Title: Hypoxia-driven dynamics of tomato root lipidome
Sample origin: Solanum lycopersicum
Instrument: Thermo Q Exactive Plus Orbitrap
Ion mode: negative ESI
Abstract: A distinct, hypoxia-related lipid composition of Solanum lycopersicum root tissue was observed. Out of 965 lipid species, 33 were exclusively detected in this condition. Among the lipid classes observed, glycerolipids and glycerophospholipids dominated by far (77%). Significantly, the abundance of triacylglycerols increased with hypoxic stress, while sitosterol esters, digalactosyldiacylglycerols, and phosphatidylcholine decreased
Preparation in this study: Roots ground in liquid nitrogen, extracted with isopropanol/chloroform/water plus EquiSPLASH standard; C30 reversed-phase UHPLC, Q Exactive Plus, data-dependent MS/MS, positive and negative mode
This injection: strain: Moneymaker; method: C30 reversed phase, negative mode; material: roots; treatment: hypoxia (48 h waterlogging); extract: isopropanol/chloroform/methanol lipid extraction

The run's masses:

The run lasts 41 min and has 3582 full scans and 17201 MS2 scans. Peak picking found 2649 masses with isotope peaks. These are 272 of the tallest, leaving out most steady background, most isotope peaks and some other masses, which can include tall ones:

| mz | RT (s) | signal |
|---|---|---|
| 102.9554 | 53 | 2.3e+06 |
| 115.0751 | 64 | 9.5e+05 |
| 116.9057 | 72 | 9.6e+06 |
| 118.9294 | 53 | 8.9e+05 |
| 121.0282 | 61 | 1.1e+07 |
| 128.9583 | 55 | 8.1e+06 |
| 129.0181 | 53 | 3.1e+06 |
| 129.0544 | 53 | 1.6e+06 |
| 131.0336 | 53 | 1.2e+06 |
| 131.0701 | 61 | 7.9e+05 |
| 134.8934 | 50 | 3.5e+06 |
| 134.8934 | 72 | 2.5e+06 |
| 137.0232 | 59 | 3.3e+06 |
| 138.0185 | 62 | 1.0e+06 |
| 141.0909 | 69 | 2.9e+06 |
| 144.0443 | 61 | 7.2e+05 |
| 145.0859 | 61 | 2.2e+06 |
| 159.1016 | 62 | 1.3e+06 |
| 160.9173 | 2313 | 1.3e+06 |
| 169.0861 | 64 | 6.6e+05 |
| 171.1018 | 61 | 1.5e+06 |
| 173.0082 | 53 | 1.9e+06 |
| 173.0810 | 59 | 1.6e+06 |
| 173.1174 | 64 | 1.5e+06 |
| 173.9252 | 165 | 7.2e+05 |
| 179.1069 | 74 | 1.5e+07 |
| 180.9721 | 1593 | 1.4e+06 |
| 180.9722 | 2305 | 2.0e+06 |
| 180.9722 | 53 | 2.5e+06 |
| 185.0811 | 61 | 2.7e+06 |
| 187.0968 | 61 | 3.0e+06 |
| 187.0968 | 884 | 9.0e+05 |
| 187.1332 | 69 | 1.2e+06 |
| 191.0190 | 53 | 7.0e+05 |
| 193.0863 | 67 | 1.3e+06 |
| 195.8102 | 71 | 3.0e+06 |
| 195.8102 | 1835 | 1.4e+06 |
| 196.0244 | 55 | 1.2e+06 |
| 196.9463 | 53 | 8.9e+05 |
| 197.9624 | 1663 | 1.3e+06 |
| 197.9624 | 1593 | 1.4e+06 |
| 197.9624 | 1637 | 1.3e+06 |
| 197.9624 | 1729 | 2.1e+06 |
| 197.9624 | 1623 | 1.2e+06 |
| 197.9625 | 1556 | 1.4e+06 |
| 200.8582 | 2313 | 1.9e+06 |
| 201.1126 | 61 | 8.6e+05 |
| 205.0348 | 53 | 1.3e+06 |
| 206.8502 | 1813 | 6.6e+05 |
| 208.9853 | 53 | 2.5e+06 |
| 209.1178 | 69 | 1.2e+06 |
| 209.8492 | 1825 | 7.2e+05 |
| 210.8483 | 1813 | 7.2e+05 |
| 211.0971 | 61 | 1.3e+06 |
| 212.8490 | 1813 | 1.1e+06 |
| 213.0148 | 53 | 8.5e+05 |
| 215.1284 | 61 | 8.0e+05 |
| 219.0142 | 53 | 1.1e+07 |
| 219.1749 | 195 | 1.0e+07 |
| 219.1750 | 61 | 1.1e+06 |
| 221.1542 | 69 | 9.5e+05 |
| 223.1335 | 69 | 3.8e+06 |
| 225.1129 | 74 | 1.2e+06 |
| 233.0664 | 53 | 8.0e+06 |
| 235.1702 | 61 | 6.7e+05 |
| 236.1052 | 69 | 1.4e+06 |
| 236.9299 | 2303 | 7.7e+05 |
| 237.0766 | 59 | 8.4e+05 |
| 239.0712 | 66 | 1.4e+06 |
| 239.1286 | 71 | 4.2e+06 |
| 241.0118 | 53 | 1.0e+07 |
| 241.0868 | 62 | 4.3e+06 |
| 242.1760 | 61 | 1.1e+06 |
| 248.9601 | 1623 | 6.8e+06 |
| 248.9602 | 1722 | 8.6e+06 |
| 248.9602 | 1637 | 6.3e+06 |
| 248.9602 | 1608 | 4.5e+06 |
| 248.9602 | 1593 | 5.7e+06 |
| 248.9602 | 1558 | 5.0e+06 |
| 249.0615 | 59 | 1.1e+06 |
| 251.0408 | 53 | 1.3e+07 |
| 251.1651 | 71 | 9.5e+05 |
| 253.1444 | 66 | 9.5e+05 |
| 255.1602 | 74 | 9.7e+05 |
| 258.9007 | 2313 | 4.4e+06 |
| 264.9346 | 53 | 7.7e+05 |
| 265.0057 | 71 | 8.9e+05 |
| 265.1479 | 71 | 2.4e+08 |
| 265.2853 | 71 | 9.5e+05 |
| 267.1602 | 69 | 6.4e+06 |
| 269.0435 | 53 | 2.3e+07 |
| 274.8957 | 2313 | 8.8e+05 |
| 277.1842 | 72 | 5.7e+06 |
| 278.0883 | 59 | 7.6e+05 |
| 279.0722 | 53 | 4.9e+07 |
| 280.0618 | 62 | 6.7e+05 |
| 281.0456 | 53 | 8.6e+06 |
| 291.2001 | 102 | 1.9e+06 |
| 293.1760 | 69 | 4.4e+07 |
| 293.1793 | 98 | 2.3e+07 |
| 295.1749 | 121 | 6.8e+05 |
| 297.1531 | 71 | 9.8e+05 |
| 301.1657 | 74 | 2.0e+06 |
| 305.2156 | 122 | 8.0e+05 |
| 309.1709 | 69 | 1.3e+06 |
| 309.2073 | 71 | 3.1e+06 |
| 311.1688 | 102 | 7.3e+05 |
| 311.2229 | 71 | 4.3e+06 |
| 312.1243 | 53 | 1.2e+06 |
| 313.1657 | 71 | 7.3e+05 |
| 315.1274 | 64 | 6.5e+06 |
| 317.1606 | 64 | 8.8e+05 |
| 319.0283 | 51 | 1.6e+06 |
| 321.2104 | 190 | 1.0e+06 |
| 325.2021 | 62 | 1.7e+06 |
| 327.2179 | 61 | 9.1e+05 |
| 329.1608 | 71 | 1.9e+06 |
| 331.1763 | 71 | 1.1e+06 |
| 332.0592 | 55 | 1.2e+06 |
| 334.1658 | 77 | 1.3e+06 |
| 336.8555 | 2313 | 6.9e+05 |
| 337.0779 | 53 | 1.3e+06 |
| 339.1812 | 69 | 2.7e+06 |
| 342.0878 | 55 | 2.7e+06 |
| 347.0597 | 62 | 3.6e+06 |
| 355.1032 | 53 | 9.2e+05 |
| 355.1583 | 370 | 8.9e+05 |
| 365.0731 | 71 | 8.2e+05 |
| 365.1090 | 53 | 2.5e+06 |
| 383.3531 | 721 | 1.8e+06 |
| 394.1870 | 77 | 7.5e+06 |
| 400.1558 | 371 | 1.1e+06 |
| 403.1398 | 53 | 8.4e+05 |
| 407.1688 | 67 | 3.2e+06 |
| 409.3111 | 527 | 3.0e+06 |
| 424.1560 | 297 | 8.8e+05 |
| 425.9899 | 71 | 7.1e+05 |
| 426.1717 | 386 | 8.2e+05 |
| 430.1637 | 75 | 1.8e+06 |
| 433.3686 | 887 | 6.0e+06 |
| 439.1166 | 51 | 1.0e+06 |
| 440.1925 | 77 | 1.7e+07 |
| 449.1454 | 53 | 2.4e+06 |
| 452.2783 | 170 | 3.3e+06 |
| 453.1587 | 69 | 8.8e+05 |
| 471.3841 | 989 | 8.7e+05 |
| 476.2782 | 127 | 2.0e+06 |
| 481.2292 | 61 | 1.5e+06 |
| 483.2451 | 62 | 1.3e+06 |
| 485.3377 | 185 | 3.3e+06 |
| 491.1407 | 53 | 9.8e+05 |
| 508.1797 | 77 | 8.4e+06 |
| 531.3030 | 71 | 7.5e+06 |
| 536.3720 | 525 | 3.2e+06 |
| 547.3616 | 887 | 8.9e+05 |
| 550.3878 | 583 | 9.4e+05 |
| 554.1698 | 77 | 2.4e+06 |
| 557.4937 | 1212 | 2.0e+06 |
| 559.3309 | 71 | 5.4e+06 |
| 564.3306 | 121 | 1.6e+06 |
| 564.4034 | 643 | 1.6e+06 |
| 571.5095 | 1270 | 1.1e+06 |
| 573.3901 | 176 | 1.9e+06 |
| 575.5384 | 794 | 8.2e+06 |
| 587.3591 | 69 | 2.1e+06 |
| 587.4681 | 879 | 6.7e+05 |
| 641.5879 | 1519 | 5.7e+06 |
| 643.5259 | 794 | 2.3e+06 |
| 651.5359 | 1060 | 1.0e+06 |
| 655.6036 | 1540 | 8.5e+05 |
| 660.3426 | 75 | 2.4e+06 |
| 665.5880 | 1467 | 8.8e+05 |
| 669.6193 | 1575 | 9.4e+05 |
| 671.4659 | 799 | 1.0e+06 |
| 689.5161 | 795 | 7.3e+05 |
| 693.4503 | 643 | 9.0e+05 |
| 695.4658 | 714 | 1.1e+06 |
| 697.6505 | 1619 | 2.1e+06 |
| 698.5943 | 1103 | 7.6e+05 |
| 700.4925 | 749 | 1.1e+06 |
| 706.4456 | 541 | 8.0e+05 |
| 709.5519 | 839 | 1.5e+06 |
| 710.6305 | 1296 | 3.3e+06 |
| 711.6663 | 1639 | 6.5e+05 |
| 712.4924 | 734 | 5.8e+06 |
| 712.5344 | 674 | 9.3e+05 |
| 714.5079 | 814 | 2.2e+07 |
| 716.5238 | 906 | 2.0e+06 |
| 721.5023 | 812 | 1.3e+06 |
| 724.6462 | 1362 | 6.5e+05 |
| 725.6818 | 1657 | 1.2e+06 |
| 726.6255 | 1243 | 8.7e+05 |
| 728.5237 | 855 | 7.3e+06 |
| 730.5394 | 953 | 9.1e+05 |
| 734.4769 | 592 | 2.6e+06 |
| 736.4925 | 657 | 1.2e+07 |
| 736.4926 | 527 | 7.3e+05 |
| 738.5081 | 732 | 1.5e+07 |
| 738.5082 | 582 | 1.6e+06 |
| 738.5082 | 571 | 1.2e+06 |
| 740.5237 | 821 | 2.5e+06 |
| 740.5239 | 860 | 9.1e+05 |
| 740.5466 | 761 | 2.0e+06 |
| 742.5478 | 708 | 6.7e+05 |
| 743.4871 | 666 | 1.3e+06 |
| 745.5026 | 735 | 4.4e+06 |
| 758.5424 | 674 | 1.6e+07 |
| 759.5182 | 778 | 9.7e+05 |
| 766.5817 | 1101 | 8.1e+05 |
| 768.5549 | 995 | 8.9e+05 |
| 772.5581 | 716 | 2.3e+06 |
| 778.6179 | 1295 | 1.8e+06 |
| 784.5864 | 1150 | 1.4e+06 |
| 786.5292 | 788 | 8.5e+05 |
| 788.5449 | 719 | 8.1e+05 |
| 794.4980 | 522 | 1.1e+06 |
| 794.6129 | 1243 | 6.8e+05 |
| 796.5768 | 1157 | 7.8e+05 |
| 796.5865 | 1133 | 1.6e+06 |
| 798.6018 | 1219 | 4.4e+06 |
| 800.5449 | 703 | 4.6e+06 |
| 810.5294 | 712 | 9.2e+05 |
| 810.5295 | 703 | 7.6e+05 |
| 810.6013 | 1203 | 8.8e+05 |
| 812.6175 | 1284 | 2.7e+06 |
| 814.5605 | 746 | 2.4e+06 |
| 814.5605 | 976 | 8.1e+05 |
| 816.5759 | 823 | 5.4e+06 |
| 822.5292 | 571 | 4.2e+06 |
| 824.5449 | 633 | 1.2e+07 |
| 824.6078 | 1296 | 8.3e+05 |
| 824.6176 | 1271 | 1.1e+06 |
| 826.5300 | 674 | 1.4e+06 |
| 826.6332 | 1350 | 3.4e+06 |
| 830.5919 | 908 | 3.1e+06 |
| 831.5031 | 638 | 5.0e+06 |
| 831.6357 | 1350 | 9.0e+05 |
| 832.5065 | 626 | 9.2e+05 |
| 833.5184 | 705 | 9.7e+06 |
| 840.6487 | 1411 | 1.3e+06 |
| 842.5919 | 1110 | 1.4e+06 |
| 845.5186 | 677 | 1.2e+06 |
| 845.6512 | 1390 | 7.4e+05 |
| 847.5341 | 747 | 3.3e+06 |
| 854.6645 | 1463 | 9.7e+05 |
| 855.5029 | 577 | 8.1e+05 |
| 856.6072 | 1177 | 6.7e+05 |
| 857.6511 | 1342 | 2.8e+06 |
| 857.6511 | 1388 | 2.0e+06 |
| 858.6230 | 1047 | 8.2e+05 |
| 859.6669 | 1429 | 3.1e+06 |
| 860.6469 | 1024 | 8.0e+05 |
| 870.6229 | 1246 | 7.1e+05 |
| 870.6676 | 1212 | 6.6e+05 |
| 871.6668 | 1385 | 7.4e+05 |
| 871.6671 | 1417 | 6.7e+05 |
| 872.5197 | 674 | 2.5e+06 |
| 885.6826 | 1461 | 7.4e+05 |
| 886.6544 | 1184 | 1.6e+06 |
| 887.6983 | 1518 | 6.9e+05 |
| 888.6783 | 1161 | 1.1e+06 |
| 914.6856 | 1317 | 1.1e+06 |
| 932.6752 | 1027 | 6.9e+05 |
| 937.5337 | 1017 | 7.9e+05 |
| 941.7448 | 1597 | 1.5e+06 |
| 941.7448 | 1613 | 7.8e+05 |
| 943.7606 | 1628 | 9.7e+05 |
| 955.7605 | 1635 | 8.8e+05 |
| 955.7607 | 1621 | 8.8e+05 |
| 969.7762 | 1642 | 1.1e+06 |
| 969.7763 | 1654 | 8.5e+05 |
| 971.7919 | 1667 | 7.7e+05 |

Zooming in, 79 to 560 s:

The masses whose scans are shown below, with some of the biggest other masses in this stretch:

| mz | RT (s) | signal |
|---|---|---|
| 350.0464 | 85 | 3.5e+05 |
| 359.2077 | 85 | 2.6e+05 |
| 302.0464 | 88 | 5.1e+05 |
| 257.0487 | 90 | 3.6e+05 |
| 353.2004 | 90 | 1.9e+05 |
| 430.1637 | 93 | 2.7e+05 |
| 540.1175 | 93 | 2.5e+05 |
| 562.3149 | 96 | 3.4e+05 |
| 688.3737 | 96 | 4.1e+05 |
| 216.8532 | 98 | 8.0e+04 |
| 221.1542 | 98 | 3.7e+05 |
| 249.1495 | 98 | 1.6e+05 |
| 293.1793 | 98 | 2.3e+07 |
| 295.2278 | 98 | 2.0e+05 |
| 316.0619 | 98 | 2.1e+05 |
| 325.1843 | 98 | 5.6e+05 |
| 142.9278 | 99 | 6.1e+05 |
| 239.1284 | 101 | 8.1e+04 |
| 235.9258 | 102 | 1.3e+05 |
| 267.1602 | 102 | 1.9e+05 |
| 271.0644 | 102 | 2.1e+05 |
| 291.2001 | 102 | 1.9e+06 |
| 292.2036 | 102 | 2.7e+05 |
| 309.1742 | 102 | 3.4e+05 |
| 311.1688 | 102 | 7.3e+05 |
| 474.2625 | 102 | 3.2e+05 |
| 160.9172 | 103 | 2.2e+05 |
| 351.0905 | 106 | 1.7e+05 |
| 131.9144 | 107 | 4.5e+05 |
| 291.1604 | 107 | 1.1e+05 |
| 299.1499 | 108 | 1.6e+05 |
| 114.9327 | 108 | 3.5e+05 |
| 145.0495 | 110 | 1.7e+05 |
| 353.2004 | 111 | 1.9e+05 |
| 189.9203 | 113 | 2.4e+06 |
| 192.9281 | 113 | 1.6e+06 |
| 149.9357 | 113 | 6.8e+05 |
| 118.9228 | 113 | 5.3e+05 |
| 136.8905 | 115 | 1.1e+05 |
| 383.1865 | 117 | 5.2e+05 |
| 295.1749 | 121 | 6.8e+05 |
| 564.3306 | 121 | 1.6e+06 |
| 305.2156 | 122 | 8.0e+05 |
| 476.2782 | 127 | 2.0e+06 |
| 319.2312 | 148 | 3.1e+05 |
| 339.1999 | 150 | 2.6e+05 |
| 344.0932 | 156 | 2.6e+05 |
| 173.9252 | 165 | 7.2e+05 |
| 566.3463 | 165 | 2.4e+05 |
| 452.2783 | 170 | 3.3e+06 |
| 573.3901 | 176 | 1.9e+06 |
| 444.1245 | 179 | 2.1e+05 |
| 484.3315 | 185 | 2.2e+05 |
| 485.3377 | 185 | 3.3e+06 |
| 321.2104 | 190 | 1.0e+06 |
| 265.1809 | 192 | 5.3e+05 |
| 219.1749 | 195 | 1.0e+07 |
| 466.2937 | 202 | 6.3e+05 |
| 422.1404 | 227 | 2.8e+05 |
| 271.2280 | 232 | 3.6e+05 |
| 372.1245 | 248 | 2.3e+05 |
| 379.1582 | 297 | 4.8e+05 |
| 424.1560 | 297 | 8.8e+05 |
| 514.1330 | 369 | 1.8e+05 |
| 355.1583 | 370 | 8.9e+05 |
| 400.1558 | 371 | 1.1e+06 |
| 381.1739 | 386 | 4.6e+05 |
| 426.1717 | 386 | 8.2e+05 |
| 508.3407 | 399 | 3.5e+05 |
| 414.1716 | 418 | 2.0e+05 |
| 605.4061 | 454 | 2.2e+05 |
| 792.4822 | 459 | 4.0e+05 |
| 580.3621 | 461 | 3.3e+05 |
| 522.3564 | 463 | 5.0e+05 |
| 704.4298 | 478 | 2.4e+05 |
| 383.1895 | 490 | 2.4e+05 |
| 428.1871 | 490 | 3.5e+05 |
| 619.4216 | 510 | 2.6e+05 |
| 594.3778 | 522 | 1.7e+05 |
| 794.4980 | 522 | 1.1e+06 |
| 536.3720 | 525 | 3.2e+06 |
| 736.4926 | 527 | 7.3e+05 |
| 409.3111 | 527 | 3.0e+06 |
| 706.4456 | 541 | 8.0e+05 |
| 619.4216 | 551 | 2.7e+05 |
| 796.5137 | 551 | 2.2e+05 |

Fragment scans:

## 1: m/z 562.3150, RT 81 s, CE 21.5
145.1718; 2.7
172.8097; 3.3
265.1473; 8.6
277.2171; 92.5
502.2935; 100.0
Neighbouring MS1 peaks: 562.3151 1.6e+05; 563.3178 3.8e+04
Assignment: Lipid: LPC 18:3 (C26H48NO7P, [M+HCOO]-). Double-bond position and branching are not determined.
Peak assignments:
  502.2935 C25H45NO7P-
  277.2171 C18H29O2-

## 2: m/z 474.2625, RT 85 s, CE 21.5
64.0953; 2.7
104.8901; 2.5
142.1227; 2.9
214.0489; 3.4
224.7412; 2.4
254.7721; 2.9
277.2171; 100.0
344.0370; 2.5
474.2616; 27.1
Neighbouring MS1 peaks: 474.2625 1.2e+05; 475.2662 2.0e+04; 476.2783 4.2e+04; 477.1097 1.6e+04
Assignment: LPE 18:3, C23H42NO7P, [M-H]-; lysophosphatidylethanolamine by its class-specific fragments.
Peak assignments:
  474.2616 C23H41NO7P- precursor
  277.2171 C18H29O2-

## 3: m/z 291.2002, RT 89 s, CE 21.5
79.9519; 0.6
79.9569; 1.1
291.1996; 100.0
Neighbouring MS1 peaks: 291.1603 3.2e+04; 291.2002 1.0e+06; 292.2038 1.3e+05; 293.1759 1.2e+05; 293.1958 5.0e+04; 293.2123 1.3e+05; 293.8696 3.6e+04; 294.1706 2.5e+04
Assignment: Likely formula C15H32O3S ([M-H]-, ion C15H31O3S-).
Ranked candidates for C15H32O3S [M-H]-:
  pentadecane-1-sulfonic acid, CCCCCCCCCCCCCCCS(=O)(=O)O, p=26%
  pentadecane-4-sulfonic acid, CCCCCCCCCCCC(CCC)S(=O)(=O)O, p=3%
  none of these, p=71%

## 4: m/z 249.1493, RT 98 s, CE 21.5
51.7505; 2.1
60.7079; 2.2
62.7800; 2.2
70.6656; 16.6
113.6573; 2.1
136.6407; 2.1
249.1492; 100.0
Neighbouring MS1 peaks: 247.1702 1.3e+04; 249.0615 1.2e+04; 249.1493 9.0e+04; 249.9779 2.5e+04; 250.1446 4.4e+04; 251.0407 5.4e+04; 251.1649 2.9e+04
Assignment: Ion formula probably C15H21O3-. This scan alone may not settle the call.

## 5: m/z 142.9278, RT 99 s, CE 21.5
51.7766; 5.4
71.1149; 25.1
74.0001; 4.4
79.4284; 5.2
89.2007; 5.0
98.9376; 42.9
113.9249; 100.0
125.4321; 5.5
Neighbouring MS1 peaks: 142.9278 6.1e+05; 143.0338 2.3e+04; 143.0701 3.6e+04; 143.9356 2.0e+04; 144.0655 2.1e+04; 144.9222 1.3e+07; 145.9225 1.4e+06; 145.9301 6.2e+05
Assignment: Reads as inorganic or metal-containing ion. This scan alone may not settle the call.

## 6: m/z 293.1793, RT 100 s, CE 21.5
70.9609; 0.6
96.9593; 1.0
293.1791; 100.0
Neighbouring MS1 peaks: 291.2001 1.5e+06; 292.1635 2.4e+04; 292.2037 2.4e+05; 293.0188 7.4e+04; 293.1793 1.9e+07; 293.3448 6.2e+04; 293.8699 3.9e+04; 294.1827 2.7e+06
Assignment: Likely formula C14H30O4S ([M-H]-, ion C14H29O4S-). Likely class: Organic sulfuric acids and derivatives. This scan alone may not settle the call.
Ranked candidates for C14H30O4S [M-H]-:
  Myristyl sulfate, CCCCCCCCCCCCCCOS(=O)(=O)O, p=25%
  sodium-tetradecyl-sulfate, CCCCC(CC)CCC(CC(C)C)OS(=O)(=O)O, p=14%
  none of these, p=61%
Peak assignments:
  293.1791 C14H29O4S- precursor
  96.9593 HO4S-

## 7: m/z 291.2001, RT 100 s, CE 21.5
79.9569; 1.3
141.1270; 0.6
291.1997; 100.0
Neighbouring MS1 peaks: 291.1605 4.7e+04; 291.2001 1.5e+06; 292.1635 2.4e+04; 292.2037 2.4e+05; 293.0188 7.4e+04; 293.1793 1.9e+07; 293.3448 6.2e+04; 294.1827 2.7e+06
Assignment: Ion formula probably C15H31O3S-. This scan alone may not settle the call.
Ranked candidates for C15H32O3S [M-H]-:
  pentadecane-1-sulfonic acid, CCCCCCCCCCCCCCCS(=O)(=O)O, p=16%
  pentadecane-5-sulfonic acid, CCCCCCCCCCC(CCCC)S(=O)(=O)O, p=3%
  pentadecane-4-sulfonic acid, CCCCCCCCCCCC(CCC)S(=O)(=O)O, p=3%
  none of these, p=78%

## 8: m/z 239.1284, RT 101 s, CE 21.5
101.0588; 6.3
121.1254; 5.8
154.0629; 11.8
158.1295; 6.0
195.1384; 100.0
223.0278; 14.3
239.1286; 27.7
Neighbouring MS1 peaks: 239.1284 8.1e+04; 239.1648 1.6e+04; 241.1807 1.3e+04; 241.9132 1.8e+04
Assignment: Likely formula C13H20O4 ([M-H]-, ion C13H19O4-). This scan alone may not settle the call.
Peak assignments:
  239.1286 C13H19O4- precursor
  195.1384 C12H19O2-
  154.0629 C8H10O3-•

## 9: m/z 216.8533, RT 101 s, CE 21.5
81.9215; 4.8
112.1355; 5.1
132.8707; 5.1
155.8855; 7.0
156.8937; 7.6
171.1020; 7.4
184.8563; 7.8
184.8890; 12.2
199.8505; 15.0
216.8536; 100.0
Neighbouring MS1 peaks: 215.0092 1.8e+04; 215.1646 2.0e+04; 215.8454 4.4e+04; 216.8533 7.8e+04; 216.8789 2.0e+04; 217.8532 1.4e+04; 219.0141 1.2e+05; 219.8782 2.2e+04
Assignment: Reads as inorganic or metal-containing ion.

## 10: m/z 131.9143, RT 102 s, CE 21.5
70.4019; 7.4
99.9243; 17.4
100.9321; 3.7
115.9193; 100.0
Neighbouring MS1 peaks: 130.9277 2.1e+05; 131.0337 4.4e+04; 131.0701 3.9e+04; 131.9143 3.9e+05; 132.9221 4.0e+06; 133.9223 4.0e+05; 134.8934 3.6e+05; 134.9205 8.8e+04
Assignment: Reads as inorganic or metal-containing ion. This scan alone may not settle the call.

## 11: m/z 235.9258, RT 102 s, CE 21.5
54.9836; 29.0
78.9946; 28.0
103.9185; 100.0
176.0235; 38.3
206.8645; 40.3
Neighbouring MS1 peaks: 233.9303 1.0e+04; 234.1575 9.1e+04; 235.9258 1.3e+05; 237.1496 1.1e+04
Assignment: Reads as inorganic or metal-containing ion.

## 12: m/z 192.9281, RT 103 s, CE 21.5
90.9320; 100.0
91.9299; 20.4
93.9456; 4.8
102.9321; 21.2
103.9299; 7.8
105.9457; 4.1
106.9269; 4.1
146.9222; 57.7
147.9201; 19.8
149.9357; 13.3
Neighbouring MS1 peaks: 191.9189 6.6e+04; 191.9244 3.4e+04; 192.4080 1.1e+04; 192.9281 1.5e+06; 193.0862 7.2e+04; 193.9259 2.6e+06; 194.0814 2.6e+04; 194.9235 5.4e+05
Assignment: Reads as inorganic or metal-containing ion.

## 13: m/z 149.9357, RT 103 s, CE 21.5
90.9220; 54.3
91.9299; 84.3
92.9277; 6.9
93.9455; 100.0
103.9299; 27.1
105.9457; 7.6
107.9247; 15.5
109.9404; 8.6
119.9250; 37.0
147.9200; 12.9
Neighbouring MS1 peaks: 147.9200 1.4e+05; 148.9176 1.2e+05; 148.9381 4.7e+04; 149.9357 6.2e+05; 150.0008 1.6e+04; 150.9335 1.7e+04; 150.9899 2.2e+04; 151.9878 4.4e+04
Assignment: Reads as inorganic or metal-containing ion.

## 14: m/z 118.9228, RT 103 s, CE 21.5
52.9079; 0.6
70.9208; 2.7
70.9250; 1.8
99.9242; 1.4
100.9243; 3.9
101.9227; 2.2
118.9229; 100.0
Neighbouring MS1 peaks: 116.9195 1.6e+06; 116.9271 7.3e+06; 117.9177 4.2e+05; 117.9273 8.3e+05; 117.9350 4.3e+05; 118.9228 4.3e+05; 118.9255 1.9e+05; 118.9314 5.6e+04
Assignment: Reads as inorganic or metal-containing ion.

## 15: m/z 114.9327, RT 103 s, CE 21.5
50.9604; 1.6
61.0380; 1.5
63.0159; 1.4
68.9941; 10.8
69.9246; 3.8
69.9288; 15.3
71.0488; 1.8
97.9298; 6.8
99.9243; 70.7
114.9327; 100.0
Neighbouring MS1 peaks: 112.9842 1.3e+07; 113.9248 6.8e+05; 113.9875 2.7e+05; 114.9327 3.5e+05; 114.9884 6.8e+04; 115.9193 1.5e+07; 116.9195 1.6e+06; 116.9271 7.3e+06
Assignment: Reads as inorganic or metal-containing ion. This scan alone may not settle the call.

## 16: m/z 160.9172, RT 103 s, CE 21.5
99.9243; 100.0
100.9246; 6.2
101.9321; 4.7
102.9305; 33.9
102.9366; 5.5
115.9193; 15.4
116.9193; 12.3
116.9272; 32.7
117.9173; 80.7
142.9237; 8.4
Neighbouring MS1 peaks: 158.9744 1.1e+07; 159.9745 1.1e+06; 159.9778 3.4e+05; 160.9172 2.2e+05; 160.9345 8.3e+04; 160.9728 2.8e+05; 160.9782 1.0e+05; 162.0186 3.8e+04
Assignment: Reads as inorganic or metal-containing ion. The spectrum may be mixed.

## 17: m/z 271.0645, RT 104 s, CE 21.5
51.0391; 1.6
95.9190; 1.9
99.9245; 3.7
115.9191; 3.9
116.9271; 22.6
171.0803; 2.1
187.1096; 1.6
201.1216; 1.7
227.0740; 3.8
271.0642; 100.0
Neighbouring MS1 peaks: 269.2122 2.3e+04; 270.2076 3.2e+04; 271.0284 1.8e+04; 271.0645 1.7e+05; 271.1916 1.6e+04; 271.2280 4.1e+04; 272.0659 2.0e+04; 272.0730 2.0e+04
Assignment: Reads as inorganic or metal-containing ion.

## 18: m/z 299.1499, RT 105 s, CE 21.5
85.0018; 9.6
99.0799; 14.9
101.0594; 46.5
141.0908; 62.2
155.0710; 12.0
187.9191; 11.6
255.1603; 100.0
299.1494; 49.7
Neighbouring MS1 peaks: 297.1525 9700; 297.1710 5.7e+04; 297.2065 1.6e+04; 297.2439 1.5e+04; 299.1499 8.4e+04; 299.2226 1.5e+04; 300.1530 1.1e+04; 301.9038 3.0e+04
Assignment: Ion formula probably C15H23O6-.

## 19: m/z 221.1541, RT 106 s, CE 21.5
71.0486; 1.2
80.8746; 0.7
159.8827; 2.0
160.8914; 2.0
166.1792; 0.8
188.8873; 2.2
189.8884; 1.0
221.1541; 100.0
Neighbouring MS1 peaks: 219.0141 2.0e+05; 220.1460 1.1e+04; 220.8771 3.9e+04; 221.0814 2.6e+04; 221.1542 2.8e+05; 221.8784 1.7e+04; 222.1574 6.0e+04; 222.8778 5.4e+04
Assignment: Reads as inorganic or metal-containing ion.

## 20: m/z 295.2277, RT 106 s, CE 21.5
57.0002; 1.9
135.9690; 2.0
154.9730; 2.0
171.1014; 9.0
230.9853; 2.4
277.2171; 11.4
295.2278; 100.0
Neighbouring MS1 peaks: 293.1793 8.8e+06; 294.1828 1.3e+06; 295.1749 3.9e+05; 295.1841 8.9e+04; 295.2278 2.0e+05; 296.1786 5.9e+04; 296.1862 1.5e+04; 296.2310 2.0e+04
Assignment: Likely the lipid FA 18:2;O (C18H32O3, [M-H]-). The spectrum may be mixed.

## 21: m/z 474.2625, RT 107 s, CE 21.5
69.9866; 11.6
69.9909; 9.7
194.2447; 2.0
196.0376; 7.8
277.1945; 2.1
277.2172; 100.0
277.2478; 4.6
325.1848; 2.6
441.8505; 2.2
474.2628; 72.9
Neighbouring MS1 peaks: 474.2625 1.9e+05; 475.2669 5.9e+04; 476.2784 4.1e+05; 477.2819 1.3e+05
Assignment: Lipid: LPE 18:3 (C23H42NO7P, [M-H]-).
Peak assignments:
  474.2628 C23H41NO7P- precursor
  277.2172 C18H29O2-
  196.0376 C5H11NO5P-

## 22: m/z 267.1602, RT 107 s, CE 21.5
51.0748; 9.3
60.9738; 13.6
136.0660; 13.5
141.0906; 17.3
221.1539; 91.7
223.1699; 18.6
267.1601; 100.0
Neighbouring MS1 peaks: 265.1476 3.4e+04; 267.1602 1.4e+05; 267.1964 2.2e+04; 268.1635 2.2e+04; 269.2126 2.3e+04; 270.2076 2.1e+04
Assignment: The ion is C15H23O4-. This scan alone may not settle the call.
Peak assignments:
  267.1601 C15H23O4- precursor
  223.1699 C14H23O2-
  221.1539 C14H21O2-

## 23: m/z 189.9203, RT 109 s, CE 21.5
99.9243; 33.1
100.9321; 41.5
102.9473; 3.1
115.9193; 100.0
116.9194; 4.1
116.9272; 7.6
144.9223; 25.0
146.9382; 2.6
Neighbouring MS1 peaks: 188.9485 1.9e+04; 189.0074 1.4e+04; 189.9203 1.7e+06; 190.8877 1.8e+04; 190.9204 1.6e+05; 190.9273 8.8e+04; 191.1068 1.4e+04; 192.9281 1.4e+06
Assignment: Reads as inorganic or metal-containing ion.

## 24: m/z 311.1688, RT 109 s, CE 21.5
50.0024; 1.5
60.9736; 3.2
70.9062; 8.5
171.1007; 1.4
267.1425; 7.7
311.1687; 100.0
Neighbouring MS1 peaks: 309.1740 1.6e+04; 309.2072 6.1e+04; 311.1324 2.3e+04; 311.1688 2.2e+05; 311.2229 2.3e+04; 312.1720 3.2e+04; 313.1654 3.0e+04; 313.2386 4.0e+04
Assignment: Ion formula probably C17H27O3S-. This scan alone may not settle the call.

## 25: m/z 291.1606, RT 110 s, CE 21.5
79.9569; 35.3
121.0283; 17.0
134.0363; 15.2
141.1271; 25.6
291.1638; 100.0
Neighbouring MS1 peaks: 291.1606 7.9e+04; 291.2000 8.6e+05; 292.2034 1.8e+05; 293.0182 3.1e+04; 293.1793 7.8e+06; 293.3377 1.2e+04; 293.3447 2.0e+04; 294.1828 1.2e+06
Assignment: Likely formula C17H24O4 ([M-H]-, ion C17H23O4-). The spectrum may be mixed.

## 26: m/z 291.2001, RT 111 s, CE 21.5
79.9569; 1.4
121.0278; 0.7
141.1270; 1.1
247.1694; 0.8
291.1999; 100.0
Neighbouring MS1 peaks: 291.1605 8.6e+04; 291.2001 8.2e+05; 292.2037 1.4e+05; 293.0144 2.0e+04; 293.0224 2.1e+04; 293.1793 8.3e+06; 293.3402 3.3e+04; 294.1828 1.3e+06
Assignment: Likely formula C15H32O3S ([M-H]-, ion C15H31O3S-).

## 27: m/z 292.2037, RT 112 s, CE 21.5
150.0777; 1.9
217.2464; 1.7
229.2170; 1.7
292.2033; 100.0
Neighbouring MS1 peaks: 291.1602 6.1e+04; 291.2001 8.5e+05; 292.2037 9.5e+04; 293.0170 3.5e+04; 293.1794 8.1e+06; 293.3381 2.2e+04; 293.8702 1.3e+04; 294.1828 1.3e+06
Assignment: Ion formula probably C15H31O3S-. What was isolated is the M+1 isotope of that ion.

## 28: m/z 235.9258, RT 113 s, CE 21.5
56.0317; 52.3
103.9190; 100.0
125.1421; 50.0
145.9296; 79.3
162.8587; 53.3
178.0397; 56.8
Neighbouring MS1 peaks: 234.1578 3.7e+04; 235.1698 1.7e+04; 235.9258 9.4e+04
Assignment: Reads as inorganic or metal-containing ion. This scan alone may not settle the call.

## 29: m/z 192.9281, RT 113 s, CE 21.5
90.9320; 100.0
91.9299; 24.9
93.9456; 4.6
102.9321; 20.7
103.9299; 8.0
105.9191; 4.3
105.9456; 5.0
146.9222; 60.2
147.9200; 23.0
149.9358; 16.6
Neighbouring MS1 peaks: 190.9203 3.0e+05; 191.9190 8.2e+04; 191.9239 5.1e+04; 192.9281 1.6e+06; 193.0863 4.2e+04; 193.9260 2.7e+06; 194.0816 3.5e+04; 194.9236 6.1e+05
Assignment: Reads as inorganic or metal-containing ion.

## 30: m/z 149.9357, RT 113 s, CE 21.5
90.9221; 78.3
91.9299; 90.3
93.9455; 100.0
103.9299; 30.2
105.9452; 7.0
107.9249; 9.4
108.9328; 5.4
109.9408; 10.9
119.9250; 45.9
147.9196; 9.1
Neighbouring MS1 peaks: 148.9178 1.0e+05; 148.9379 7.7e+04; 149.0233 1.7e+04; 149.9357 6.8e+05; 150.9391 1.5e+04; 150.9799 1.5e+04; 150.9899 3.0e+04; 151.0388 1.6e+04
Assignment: Reads as inorganic or metal-containing ion.

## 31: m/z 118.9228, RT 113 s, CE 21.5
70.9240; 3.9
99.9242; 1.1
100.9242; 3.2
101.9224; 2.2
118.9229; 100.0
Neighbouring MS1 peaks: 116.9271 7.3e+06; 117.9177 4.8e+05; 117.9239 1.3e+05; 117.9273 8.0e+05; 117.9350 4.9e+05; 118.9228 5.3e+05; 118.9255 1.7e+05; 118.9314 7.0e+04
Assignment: Reads as inorganic or metal-containing ion.

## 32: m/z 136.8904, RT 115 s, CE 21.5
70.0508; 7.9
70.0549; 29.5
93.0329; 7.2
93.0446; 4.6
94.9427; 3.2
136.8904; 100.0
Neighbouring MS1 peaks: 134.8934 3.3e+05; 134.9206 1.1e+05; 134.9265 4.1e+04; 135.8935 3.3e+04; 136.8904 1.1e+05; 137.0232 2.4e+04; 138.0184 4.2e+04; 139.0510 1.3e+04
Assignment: Reads as inorganic or metal-containing ion. This scan alone may not settle the call.

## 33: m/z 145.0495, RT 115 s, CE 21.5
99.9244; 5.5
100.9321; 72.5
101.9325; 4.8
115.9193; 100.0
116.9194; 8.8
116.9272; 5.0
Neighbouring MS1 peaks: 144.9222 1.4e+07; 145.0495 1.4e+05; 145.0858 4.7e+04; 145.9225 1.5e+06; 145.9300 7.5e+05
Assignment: Reads as inorganic or metal-containing ion. The spectrum may be mixed.

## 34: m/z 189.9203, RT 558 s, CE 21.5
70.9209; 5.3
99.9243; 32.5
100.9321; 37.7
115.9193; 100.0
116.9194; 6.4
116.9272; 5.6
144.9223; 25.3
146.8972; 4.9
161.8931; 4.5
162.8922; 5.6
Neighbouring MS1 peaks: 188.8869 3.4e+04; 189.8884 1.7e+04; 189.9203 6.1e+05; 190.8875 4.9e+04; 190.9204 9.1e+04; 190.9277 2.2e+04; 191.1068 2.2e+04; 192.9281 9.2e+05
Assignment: Reads as inorganic or metal-containing ion.

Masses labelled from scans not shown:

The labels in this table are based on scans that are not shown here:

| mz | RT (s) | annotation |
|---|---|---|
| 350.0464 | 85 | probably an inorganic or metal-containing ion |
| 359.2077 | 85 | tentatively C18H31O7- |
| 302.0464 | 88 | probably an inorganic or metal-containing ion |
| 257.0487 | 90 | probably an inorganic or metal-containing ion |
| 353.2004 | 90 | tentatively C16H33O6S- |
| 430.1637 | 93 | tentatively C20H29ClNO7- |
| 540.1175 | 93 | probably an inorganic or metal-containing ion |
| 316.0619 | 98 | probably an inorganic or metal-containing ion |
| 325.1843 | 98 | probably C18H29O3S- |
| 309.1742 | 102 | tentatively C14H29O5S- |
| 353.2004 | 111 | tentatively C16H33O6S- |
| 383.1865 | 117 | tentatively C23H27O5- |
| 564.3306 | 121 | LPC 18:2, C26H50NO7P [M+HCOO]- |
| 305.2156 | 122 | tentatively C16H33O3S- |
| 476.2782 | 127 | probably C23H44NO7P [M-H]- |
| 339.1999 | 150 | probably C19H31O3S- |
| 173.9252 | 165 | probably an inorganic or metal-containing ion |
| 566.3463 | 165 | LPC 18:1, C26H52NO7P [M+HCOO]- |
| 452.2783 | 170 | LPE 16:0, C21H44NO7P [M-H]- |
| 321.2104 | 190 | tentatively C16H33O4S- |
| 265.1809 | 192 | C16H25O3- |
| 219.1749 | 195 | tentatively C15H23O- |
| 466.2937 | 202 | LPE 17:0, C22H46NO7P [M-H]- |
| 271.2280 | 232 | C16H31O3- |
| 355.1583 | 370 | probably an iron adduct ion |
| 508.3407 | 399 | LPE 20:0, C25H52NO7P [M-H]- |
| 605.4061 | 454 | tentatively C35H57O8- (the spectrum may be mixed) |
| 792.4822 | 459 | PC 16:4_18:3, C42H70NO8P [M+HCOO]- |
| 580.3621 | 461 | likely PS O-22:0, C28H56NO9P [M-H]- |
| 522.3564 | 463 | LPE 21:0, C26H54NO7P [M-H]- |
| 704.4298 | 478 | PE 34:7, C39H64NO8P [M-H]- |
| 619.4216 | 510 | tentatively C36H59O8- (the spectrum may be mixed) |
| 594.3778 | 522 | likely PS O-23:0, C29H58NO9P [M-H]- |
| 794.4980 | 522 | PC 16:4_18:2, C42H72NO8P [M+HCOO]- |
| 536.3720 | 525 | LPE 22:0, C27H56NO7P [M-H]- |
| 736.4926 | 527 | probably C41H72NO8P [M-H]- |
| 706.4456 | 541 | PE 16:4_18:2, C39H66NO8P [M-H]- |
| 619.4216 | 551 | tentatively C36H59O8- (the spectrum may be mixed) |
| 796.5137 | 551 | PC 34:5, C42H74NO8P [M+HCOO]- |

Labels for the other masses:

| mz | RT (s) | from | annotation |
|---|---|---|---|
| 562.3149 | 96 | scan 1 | LPC 18:3, C26H48NO7P [M+HCOO]- |
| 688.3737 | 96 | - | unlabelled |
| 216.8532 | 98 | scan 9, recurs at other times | probably an inorganic or metal-containing ion (perhaps background, or a peak's tail) |
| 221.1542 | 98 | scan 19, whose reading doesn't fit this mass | unlabelled |
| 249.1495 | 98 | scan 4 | tentatively C15H21O3- |
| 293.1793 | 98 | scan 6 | probably C14H30O4S [M-H]- |
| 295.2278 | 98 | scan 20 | likely FA 18:2;O, C18H32O3 [M-H]- (the spectrum may be mixed) |
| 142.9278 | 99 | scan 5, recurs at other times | probably an inorganic or metal-containing ion (perhaps background, or a peak's tail) |
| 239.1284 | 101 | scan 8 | probably C13H20O4 [M-H]- |
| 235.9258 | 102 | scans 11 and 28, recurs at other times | probably an inorganic or metal-containing ion (perhaps background, or a peak's tail) |
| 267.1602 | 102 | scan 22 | probably C15H23O4- |
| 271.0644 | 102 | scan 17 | probably an inorganic or metal-containing ion |
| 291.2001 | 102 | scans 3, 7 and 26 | probably C15H32O3S [M-H]- |
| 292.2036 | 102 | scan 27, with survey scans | probably an isotope peak of 291.2001 |
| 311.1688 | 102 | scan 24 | tentatively C17H27O3S- |
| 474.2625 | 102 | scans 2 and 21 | LPE 18:3, C23H42NO7P [M-H]- |
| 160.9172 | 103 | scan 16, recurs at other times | probably an inorganic or metal-containing ion (perhaps background, or a peak's tail) |
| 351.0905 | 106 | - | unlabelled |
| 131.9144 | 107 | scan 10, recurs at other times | probably an inorganic or metal-containing ion (perhaps background, or a peak's tail) |
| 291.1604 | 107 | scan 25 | probably C17H24O4 [M-H]- (the spectrum may be mixed) |
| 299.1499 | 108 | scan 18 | tentatively C15H23O6- |
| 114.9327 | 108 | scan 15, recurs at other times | probably an inorganic or metal-containing ion (perhaps background, or a peak's tail) |
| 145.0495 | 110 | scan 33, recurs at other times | probably an inorganic or metal-containing ion (perhaps background, or a peak's tail) |
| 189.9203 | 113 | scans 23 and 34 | probably an inorganic or metal-containing ion |
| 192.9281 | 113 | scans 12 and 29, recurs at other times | probably an inorganic or metal-containing ion (perhaps background, or a peak's tail) |
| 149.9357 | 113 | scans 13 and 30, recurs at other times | probably an inorganic or metal-containing ion (perhaps background, or a peak's tail) |
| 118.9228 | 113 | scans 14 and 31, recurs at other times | probably an inorganic or metal-containing ion (perhaps background, or a peak's tail) |
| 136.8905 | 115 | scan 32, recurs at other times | probably an inorganic or metal-containing ion (perhaps background, or a peak's tail) |
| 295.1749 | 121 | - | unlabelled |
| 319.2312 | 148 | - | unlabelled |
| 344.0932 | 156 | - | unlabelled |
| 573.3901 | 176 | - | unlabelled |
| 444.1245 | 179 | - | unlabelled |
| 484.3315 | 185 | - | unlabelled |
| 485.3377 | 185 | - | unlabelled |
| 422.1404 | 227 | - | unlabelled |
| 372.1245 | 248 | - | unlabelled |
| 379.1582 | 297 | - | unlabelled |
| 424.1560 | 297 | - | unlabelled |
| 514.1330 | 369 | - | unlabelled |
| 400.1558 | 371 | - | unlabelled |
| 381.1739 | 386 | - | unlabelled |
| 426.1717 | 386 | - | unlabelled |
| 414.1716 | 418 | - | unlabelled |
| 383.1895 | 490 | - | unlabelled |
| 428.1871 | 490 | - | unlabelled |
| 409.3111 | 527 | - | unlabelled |